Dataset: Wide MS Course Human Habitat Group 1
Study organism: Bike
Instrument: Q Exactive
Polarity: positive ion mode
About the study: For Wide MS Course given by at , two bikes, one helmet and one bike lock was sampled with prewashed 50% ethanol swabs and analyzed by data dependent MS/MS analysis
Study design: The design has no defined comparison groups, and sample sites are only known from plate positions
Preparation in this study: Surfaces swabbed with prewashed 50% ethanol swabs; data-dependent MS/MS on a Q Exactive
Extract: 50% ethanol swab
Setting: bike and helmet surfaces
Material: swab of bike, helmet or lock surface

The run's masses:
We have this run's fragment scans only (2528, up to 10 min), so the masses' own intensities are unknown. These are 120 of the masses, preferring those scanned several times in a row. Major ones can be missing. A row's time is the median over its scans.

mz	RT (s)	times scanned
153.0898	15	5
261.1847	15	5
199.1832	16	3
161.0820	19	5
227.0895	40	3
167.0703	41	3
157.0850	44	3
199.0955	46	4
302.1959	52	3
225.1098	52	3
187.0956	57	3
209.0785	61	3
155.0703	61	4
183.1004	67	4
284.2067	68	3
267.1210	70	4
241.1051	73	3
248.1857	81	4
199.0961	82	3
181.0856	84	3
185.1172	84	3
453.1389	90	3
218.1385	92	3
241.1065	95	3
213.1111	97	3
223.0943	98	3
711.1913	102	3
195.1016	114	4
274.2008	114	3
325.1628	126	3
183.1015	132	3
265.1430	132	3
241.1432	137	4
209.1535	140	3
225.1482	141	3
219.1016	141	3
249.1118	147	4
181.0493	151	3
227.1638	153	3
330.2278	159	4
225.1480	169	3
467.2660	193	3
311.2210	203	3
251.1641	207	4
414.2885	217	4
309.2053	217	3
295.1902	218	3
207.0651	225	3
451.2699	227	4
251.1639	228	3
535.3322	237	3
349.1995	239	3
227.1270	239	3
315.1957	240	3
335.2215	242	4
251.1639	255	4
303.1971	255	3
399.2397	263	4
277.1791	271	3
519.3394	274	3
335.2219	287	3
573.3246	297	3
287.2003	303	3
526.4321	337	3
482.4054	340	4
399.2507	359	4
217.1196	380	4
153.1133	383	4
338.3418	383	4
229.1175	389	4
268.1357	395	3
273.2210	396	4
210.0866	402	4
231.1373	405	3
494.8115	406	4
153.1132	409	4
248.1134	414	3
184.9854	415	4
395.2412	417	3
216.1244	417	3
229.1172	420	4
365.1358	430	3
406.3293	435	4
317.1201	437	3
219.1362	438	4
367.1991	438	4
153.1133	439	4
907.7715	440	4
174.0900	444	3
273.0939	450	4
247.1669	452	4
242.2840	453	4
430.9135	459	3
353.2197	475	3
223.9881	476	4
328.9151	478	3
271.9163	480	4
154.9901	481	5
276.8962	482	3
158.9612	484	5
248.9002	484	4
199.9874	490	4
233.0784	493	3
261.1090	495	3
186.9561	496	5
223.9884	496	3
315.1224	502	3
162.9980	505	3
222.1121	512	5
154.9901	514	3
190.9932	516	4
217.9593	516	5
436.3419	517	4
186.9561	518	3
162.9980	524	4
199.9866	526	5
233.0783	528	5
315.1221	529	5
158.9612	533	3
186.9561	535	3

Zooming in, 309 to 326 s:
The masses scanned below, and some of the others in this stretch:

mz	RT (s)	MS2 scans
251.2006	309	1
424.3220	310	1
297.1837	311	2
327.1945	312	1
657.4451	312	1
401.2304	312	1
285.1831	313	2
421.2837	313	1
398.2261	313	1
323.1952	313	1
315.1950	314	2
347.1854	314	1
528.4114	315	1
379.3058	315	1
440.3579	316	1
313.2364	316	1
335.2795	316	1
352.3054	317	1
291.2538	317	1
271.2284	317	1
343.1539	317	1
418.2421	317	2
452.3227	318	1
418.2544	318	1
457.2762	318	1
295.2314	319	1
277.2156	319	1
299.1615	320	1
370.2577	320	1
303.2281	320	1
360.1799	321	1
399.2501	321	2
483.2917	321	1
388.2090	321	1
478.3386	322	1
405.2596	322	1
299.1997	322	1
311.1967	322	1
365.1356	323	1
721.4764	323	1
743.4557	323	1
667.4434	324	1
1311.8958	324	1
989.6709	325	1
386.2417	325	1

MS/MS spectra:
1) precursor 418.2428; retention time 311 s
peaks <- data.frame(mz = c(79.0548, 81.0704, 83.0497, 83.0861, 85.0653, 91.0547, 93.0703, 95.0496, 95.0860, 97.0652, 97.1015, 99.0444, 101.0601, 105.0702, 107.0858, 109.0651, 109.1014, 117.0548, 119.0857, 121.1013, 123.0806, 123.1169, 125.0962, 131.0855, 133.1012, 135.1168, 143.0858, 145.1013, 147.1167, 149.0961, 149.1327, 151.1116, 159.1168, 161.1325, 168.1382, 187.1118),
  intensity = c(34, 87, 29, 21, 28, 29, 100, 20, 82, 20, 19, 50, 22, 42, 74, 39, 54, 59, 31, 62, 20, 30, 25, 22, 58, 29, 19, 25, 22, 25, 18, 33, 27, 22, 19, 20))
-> Ion C20H36NO8+, likely [M+NH4]+ of C20H32O8; structure open.
Peak assignments: m/z 79.0548 C6H7+; m/z 81.0704 C6H9+; m/z 83.0497 C5H7O+; m/z 83.0861 C6H11+; m/z 85.0653 C5H9O+; m/z 91.0547 C7H7+; m/z 93.0703 C7H9+; m/z 95.0496 C6H7O+; m/z 95.0860 C7H11+; m/z 97.0652 C6H9O+; m/z 97.1015 C7H13+; m/z 99.0444 C5H7O2+; m/z 101.0601 C5H9O2+; m/z 105.0702 C8H9+; m/z 107.0858 C8H11+; m/z 109.0651 C7H9O+; m/z 109.1014 C8H13+; m/z 117.0548 C5H9O3+; m/z 119.0857 C9H11+; m/z 123.1169 C9H15+; m/z 131.0855 C10H11+; m/z 135.1168 C10H15+; m/z 143.0858 C11H11+; m/z 145.1013 C11H13+; m/z 147.1167 C11H15+; m/z 149.1327 C11H17+; m/z 151.1116 C10H15O+; m/z 159.1168 C12H15+; m/z 161.1325 C12H17+; m/z 168.1382 C10H18NO+; m/z 187.1118 C13H15O+

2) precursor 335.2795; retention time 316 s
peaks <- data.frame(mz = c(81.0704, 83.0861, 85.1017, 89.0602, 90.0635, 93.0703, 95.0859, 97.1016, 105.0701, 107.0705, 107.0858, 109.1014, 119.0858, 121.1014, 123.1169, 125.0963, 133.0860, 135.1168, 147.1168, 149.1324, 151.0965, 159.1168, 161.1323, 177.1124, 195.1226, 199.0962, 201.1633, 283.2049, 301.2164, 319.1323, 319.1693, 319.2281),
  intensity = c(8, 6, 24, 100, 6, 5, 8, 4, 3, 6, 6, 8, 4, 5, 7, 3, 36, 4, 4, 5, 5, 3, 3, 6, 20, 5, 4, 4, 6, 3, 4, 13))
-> Ion C18H39O5+, likely [M+H]+ of C18H38O5; structure open. Likely class: Organooxygen compounds.
Peak assignments: m/z 81.0704 C6H9+; m/z 83.0861 C6H11+; m/z 85.1017 C6H13+; m/z 93.0703 C7H9+; m/z 95.0859 C7H11+; m/z 107.0705 C4H11O3+; m/z 107.0858 C8H11+; m/z 109.1014 C8H13+; m/z 123.1169 C9H15+; m/z 135.1168 C10H15+; m/z 149.1324 C11H17+; m/z 151.0965 C6H15O4+; m/z 195.1226 C8H19O5+

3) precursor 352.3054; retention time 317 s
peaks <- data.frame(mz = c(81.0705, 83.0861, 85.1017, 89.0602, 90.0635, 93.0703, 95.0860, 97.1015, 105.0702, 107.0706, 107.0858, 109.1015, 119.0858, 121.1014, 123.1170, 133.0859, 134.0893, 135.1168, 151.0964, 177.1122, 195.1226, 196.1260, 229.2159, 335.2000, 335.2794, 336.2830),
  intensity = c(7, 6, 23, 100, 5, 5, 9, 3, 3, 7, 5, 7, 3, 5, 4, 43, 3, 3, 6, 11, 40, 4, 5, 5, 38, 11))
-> Elutes with scan 2, and the two masses fit one molecule, C18H38O5, as [M+H]+ there and [M+NH4]+ here. That would make the ion C18H42NO5+.
Structure candidates for C18H38O5 [M+NH4]+, most likely first: 2-[2-[2-(2-decoxyethoxy)ethoxy]ethoxy]ethanol, CCCCCCCCCCOCCOCCOCCOCCO, p=37%; 2-[2-[2-[2-(8-methylnonoxy)ethoxy]ethoxy]ethoxy]ethanol, CC(C)CCCCCCCOCCOCCOCCOCCO, p=5%; something else, p=58%
Peak assignments: m/z 81.0705 C6H9+; m/z 83.0861 C6H11+; m/z 85.1017 C6H13+; m/z 93.0703 C7H9+; m/z 95.0860 C7H11+; m/z 107.0706 C4H11O3+; m/z 107.0858 C8H11+; m/z 109.1015 C8H13+; m/z 151.0964 C6H15O4+; m/z 195.1226 C8H19O5+; m/z 335.2794 C18H39O5+ (loss of NH3)

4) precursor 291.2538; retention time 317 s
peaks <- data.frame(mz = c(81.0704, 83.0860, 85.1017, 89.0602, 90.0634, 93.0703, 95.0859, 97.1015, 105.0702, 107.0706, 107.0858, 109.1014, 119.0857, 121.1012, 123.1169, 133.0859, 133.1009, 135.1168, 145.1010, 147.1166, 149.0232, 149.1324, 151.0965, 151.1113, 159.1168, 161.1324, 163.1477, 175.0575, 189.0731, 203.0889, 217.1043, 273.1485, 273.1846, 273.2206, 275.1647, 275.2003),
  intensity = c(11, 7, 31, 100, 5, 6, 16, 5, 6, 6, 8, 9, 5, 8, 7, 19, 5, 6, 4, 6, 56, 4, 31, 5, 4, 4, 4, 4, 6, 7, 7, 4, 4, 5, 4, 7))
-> Ion C16H35O4+, likely [M+H]+ of C16H34O4; structure open.
Structure candidates for C16H34O4 [M+H]+, most likely first: 2-[2-(2-decoxyethoxy)ethoxy]ethanol, CCCCCCCCCCOCCOCCOCCO, p=22%; 2-[2-(2-decan-2-yloxyethoxy)ethoxy]ethanol, CCCCCCCCC(C)OCCOCCOCCO, p=3%; something else, p=75%
Peak assignments: m/z 81.0704 C6H9+; m/z 83.0860 C6H11+; m/z 85.1017 C6H13+; m/z 93.0703 C7H9+; m/z 95.0859 C7H11+; m/z 97.1015 C7H13+; m/z 105.0702 C8H9+; m/z 107.0706 C4H11O3+; m/z 107.0858 C8H11+; m/z 109.1014 C8H13+; m/z 119.0857 C9H11+; m/z 123.1169 C9H15+; m/z 135.1168 C10H15+; m/z 147.1166 C11H15+; m/z 149.1324 C11H17+; m/z 151.0965 C6H15O4+; m/z 151.1113 C10H15O+

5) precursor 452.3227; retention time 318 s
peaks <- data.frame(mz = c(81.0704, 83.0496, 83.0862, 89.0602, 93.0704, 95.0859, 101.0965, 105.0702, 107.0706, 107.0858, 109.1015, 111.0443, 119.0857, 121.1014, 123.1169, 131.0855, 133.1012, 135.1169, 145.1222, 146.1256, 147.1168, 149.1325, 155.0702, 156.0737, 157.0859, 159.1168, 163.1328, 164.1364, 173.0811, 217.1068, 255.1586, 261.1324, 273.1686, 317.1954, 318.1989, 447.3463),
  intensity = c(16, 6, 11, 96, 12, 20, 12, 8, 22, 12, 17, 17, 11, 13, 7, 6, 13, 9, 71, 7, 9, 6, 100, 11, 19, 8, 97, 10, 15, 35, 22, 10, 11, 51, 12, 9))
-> Tentatively Bis[2-(2-butoxyethoxy)ethyl] hexandioate, CCCCOCCOCCOC(=O)CCCCC(=O)OCCOCCOCCCC (C22H42O8, [M+NH4]+).
Structure candidates for C22H42O8 [M+NH4]+, most likely first: Bis[2-(2-butoxyethoxy)ethyl] hexandioate, CCCCOCCOCCOC(=O)CCCCC(=O)OCCOCCOCCCC, p=67%; bis[2-(2-butoxyethoxy)ethyl] 2-propylpropanedioate, CCCCOCCOCCOC(=O)C(CCC)C(=O)OCCOCCOCCCC, p=3%; something else, p=30%
Peak assignments: m/z 81.0704 C6H9+; m/z 83.0496 C5H7O+; m/z 83.0862 C6H11+; m/z 89.0602 C4H9O2+; m/z 93.0704 C7H9+; m/z 95.0859 C7H11+; m/z 101.0965 C6H13O+; m/z 105.0702 C8H9+; m/z 107.0706 C4H11O3+; m/z 107.0858 C8H11+; m/z 109.1015 C8H13+; m/z 111.0443 C6H7O2+; m/z 119.0857 C9H11+; m/z 123.1169 C9H15+; m/z 131.0855 C10H11+; m/z 135.1169 C10H15+; m/z 145.1222 C8H17O2+; m/z 147.1168 C11H15+; m/z 149.1325 C11H17+; m/z 155.0702 C8H11O3+; m/z 157.0859 C8H13O3+; m/z 159.1168 C12H15+; m/z 163.1328 C8H19O3+; m/z 173.0811 C8H13O4+; m/z 217.1068 C10H17O5+

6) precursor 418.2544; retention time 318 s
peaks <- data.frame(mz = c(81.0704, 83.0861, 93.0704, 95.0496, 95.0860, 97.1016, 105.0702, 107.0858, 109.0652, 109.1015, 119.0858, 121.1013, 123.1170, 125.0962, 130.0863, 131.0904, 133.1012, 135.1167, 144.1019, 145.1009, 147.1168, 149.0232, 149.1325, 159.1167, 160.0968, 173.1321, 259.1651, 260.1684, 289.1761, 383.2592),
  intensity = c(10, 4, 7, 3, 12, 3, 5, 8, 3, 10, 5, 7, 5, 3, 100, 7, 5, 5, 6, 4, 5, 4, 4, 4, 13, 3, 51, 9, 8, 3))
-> Fragments with one fitting formula: 160.0968 C7H14NO3+, 147.1168 C11H15+, 144.1019 C7H14NO2+, 135.1167 C10H15+, 130.0863 C6H12NO2+, 123.1170 C9H15+, 119.0858 C9H11+, 109.1015 C8H13+, 107.0858 C8H11+, 105.0702 C8H9+, 95.0860 C7H11+, 93.0704 C7H9+, 81.0704 C6H9+. Formula candidates: C19H36N3O7+ 0.49. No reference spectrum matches.

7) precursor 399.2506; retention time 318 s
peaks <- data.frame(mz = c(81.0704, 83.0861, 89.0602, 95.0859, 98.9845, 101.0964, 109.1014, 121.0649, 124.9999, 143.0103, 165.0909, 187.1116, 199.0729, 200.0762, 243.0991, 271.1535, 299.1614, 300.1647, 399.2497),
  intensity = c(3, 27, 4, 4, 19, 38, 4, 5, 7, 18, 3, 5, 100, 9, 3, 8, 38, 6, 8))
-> Level 3: C18H39O7P | [M+H]+ | Tri(butoxyethyl)phosphate or isomer | C(COP(=O)(OCCOCCCC)OCCOCCCC)OCCCC.
Peak assignments: m/z 83.0861 C6H11+; m/z 98.9845 H4O4P+; m/z 101.0964 C6H13O+; m/z 124.9999 C2H6O4P+; m/z 143.0103 C2H8O5P+; m/z 199.0729 C6H16O5P+; m/z 243.0991 C8H20O6P+; m/z 299.1614 C12H28O6P+; m/z 399.2497 C18H40O7P+ (precursor)

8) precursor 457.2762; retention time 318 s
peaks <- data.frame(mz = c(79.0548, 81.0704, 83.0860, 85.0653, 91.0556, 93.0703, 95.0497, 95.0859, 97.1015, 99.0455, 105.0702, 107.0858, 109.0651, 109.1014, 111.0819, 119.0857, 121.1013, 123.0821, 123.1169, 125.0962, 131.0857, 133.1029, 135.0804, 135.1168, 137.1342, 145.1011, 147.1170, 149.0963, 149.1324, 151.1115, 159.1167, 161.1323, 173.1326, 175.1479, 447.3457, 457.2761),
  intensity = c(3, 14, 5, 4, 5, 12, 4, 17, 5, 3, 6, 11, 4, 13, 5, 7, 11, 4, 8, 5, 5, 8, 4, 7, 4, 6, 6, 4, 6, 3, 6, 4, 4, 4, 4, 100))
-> Tentatively Bis[2-(2-butoxyethoxy)ethyl] hexandioate, CCCCOCCOCCOC(=O)CCCCC(=O)OCCOCCOCCCC (C22H42O8, [M+Na]+). Another ion of the same compound would help confirm this.
Peak assignments: m/z 79.0548 C6H7+; m/z 81.0704 C6H9+; m/z 83.0860 C6H11+; m/z 85.0653 C5H9O+; m/z 93.0703 C7H9+; m/z 95.0497 C6H7O+; m/z 95.0859 C7H11+; m/z 97.1015 C7H13+; m/z 105.0702 C8H9+; m/z 107.0858 C8H11+; m/z 109.0651 C7H9O+; m/z 109.1014 C8H13+; m/z 119.0857 C9H11+; m/z 123.1169 C9H15+; m/z 131.0857 C10H11+; m/z 135.1168 C10H15+; m/z 145.1011 C11H13+; m/z 147.1170 C11H15+; m/z 149.1324 C11H17+; m/z 151.1115 C10H15O+; m/z 159.1167 C12H15+; m/z 161.1323 C12H17+; m/z 173.1326 C13H17+; m/z 175.1479 C13H19+; m/z 457.2761 C22H42NaO8+ (precursor)

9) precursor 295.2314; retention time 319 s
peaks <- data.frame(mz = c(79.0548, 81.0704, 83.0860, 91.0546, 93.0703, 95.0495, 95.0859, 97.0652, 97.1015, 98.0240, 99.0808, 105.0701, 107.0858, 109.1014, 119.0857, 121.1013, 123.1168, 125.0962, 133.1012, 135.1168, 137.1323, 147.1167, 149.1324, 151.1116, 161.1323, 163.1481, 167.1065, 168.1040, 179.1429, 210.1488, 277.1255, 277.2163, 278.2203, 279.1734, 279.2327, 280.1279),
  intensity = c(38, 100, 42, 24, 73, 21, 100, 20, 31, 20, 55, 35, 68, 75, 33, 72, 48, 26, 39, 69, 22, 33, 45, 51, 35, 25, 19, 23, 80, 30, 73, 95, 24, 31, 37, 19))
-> Fragments with one fitting formula: 95.0859 C7H11+, 95.0495 C6H7O+, 93.0703 C7H9+, 91.0546 C7H7+, 83.0860 C6H11+, 81.0704 C6H9+, 79.0548 C6H7+. Commonly read as 91.0546 (benzyl or tropylium), though other structures fit. No formula scored well. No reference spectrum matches.

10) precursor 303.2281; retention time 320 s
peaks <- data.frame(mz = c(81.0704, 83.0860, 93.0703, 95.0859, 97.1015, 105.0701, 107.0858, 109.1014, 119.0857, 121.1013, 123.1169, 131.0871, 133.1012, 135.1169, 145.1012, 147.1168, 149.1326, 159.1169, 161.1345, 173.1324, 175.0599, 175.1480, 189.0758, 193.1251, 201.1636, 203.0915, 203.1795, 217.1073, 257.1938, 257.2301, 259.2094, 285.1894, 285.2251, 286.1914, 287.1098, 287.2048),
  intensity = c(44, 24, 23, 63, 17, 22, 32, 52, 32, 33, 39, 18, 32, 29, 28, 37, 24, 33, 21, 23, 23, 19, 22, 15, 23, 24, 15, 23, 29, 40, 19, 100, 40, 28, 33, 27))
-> Fragments with one fitting formula: 149.1326 C11H17+, 135.1169 C10H15+, 123.1169 C9H15+, 109.1014 C8H13+, 107.0858 C8H11+, 97.1015 C7H13+, 95.0859 C7H11+, 93.0703 C7H9+, 83.0860 C6H11+, 81.0704 C6H9+. No formula scored well. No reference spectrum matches.

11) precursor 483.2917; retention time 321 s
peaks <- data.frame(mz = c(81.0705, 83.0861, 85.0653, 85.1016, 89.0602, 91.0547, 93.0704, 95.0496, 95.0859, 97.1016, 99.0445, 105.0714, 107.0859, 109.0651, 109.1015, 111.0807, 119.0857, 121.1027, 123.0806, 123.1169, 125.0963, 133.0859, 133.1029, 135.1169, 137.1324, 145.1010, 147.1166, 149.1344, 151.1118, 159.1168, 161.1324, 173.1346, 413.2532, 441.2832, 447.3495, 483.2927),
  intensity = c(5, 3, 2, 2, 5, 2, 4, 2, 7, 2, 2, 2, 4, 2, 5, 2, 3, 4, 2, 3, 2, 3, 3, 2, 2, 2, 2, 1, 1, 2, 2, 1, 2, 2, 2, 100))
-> Losses from the precursor: C2H2O to 441.2832. Fragments with one fitting formula: 161.1324 C12H17+, 159.1168 C12H15+, 151.1118 C10H15O+, 147.1166 C11H15+, 145.1010 C11H13+, 137.1324 C10H17+, 135.1169 C10H15+, 123.1169 C9H15+, 119.0857 C9H11+, 111.0807 C7H11O+, 109.1015 C8H13+, 109.0651 C7H9O+, 107.0859 C8H11+, 99.0445 C5H7O2+, 97.1016 C7H13+, 95.0859 C7H11+, 95.0496 C6H7O+, 93.0704 C7H9+, 91.0547 C7H7+, 89.0602 C4H9O2+, 85.1016 C6H13+, 85.0653 C5H9O+, 83.0861 C6H11+, 81.0705 C6H9+. Commonly read as 91.0547 (benzyl or tropylium), 89.0602 (polyethylene glycol unit), though other structures fit. No formula scored well. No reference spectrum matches.

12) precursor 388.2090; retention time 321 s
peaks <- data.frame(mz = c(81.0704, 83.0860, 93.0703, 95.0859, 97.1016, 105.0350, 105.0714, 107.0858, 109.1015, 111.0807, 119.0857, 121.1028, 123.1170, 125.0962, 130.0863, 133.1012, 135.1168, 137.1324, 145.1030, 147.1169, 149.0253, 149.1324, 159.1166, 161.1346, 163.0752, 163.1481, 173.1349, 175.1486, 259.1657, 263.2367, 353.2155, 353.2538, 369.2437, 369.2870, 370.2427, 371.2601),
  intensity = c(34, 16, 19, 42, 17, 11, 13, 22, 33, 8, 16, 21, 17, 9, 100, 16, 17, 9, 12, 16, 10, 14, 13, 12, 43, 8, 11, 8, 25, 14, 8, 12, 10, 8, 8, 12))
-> Fragments with one fitting formula: 163.1481 C12H19+, 159.1166 C12H15+, 149.1324 C11H17+, 147.1169 C11H15+, 137.1324 C10H17+, 135.1168 C10H15+, 130.0863 C6H12NO2+, 123.1170 C9H15+, 119.0857 C9H11+, 111.0807 C7H11O+, 109.1015 C8H13+, 107.0858 C8H11+, 97.1016 C7H13+, 95.0859 C7H11+, 93.0703 C7H9+, 83.0860 C6H11+, 81.0704 C6H9+. No formula scored well. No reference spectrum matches.

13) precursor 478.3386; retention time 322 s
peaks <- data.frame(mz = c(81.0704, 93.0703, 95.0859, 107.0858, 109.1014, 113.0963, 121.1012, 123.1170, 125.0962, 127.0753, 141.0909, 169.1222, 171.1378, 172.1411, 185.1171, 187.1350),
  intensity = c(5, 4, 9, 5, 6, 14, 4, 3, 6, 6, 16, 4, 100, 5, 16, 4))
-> Fragments with one fitting formula: 171.1378 C10H19O2+, 141.0909 C8H13O2+, 127.0753 C7H11O2+, 113.0963 C7H13O+, 109.1014 C8H13+, 95.0859 C7H11+, 81.0704 C6H9+. Formula candidates: C24H48NO8+ 0.30. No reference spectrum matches.

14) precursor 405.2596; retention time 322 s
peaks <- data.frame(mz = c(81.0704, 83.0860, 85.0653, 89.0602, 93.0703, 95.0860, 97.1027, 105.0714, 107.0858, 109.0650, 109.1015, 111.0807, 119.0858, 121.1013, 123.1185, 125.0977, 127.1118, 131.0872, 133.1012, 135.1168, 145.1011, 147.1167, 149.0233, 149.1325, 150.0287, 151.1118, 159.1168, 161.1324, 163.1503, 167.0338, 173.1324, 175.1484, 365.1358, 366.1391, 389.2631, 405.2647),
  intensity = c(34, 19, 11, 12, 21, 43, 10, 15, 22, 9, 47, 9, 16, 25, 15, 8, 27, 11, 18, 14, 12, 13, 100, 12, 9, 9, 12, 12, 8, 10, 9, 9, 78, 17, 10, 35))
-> Fragments with one fitting formula: 173.1324 C13H17+, 161.1324 C12H17+, 159.1168 C12H15+, 151.1118 C10H15O+, 149.1325 C11H17+, 147.1167 C11H15+, 145.1011 C11H13+, 135.1168 C10H15+, 127.1118 C8H15O+, 119.0858 C9H11+, 111.0807 C7H11O+, 109.1015 C8H13+, 109.0650 C7H9O+, 107.0858 C8H11+, 95.0860 C7H11+, 93.0703 C7H9+, 89.0602 C4H9O2+, 85.0653 C5H9O+, 83.0860 C6H11+, 81.0704 C6H9+. No formula scored well. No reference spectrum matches.

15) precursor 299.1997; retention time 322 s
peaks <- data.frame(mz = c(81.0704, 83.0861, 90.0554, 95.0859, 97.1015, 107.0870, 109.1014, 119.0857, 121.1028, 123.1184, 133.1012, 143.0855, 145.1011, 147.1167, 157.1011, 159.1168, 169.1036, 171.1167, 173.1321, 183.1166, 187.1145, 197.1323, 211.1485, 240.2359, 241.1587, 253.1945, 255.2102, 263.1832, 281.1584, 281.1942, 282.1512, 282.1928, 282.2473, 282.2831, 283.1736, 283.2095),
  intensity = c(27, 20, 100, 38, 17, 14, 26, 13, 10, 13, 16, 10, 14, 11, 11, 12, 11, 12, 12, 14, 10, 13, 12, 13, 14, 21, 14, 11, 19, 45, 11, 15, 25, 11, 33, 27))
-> Losses from the precursor: CO2 to 255.2102, CH2O2 to 253.1945. Fragments with one fitting formula: 173.1321 C13H17+, 171.1167 C13H15+, 159.1168 C12H15+, 157.1011 C12H13+, 147.1167 C11H15+, 145.1011 C11H13+, 143.0855 C11H11+, 119.0857 C9H11+, 109.1014 C8H13+, 97.1015 C7H13+, 95.0859 C7H11+, 90.0554 C3H8NO2+, 83.0861 C6H11+, 81.0704 C6H9+. No formula scored well. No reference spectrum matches.

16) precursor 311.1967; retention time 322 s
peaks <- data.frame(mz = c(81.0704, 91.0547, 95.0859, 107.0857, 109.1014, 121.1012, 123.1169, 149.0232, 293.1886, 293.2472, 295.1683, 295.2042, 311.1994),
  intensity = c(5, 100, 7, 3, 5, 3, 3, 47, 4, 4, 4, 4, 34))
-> Ion formula probably C19H28NaO2+. Another ion of the same compound would help confirm this.
Peak assignments: m/z 81.0704 C6H9+; m/z 91.0547 C7H7+; m/z 95.0859 C7H11+; m/z 109.1014 C8H13+; m/z 293.1886 C19H26NaO+ (loss of H2O); m/z 311.1994 C19H28NaO2+ (precursor)

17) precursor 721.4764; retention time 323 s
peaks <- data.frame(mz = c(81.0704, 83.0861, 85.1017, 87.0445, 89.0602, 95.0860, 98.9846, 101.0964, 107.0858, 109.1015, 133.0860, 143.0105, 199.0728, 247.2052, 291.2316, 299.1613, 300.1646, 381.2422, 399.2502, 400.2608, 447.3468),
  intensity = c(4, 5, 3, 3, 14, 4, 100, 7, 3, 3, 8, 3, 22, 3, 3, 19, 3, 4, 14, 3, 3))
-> Fragments with one fitting formula: 101.0964 C6H13O+, 89.0602 C4H9O2+, 83.0861 C6H11+. Formula candidates: C36H70N2O10P+ 0.17; C39H71NaO8P+ 0.09. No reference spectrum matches.

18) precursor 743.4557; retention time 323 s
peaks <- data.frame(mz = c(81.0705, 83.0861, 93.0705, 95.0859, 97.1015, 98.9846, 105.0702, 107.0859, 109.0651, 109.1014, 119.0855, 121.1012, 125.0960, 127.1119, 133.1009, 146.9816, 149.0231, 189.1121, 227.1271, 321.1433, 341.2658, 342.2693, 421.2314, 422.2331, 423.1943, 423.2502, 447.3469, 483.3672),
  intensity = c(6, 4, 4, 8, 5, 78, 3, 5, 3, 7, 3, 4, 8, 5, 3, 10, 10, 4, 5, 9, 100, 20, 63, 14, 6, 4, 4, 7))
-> Fragments with one fitting formula: 127.1119 C8H15O+, 109.1014 C8H13+, 107.0859 C8H11+, 95.0859 C7H11+, 81.0705 C6H9+. No formula scored well. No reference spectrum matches.

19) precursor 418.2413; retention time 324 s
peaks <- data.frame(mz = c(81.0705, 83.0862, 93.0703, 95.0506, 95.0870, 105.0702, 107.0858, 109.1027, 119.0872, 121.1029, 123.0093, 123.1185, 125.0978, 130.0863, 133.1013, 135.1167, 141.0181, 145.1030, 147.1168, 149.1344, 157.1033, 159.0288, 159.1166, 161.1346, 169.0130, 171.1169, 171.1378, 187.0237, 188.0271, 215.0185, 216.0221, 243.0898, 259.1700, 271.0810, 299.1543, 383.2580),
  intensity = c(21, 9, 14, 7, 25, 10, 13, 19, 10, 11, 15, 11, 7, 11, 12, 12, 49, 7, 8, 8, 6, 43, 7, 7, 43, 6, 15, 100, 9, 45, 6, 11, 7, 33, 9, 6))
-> Fragments with one fitting formula: 171.1378 C10H19O2+, 171.1169 C13H15+, 159.1166 C12H15+, 159.0288 C6H7O5+, 147.1168 C11H15+, 135.1167 C10H15+, 130.0863 C6H12NO2+, 107.0858 C8H11+, 105.0702 C8H9+, 93.0703 C7H9+, 81.0705 C6H9+. No formula scored well. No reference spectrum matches.

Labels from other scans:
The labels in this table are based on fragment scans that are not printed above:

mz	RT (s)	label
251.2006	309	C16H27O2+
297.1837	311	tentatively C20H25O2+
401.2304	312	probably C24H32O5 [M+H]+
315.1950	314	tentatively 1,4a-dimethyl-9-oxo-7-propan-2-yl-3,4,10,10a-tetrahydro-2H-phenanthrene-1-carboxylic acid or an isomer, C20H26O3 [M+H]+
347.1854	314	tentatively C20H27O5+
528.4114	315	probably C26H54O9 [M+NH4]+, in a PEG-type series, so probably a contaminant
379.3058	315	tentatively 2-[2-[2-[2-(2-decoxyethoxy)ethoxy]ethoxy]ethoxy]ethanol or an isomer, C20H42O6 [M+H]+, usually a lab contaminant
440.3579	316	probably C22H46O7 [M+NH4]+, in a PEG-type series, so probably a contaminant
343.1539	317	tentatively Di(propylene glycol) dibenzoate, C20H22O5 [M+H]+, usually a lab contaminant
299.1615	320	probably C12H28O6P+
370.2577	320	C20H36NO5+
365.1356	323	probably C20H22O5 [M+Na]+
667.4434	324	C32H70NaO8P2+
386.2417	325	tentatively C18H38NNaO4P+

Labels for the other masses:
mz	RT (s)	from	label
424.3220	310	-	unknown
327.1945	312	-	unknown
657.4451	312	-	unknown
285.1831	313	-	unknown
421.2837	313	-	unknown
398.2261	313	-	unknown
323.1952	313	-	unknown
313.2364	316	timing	probably [M+Na]+ of the molecule that gives 291.2538 (C16H34O4)
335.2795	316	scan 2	probably C18H38O5 [M+H]+
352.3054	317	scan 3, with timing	probably [M+NH4]+ of the molecule that gives 335.2795 (C18H38O5)
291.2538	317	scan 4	probably C16H34O4 [M+H]+
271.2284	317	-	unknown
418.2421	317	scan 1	probably C20H32O8 [M+NH4]+
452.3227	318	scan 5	tentatively Bis[2-(2-butoxyethoxy)ethyl] hexandioate, C22H42O8 [M+NH4]+, usually a lab contaminant
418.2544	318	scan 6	unknown
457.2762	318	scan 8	tentatively Bis[2-(2-butoxyethoxy)ethyl] hexandioate, C22H42O8 [M+Na]+, usually a lab contaminant
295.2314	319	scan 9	unknown
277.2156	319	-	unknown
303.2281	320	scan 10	unknown
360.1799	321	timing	probably [M+NH4]+ of the molecule that gives 343.1539 (tentatively Di(propylene glycol) dibenzoate), usually a lab contaminant
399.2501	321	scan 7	tentatively Tri(butoxyethyl)phosphate or an isomer, C18H39O7P [M+H]+, usually a lab contaminant
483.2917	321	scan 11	unknown
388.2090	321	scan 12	unknown
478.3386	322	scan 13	unknown
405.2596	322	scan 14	unknown
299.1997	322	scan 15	unknown
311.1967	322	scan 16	tentatively C19H28NaO2+
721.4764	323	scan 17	unknown
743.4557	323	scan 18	unknown
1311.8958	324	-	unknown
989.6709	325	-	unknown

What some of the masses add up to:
- At 316 s, 2 masses probably come from one molecule, C18H38O5: 335.2795 [M+H]+ and 352.3054 [M+NH4]+.
- At 317 s, 2 masses probably come from one molecule, C16H34O4: 291.2538 [M+H]+ and 313.2364 [M+Na]+.
- At 317 s, 2 masses probably come from one molecule, tentatively Di(propylene glycol) dibenzoate (C20H22O5), usually a lab contaminant: 343.1539 [M+H]+ and 360.1799 [M+NH4]+.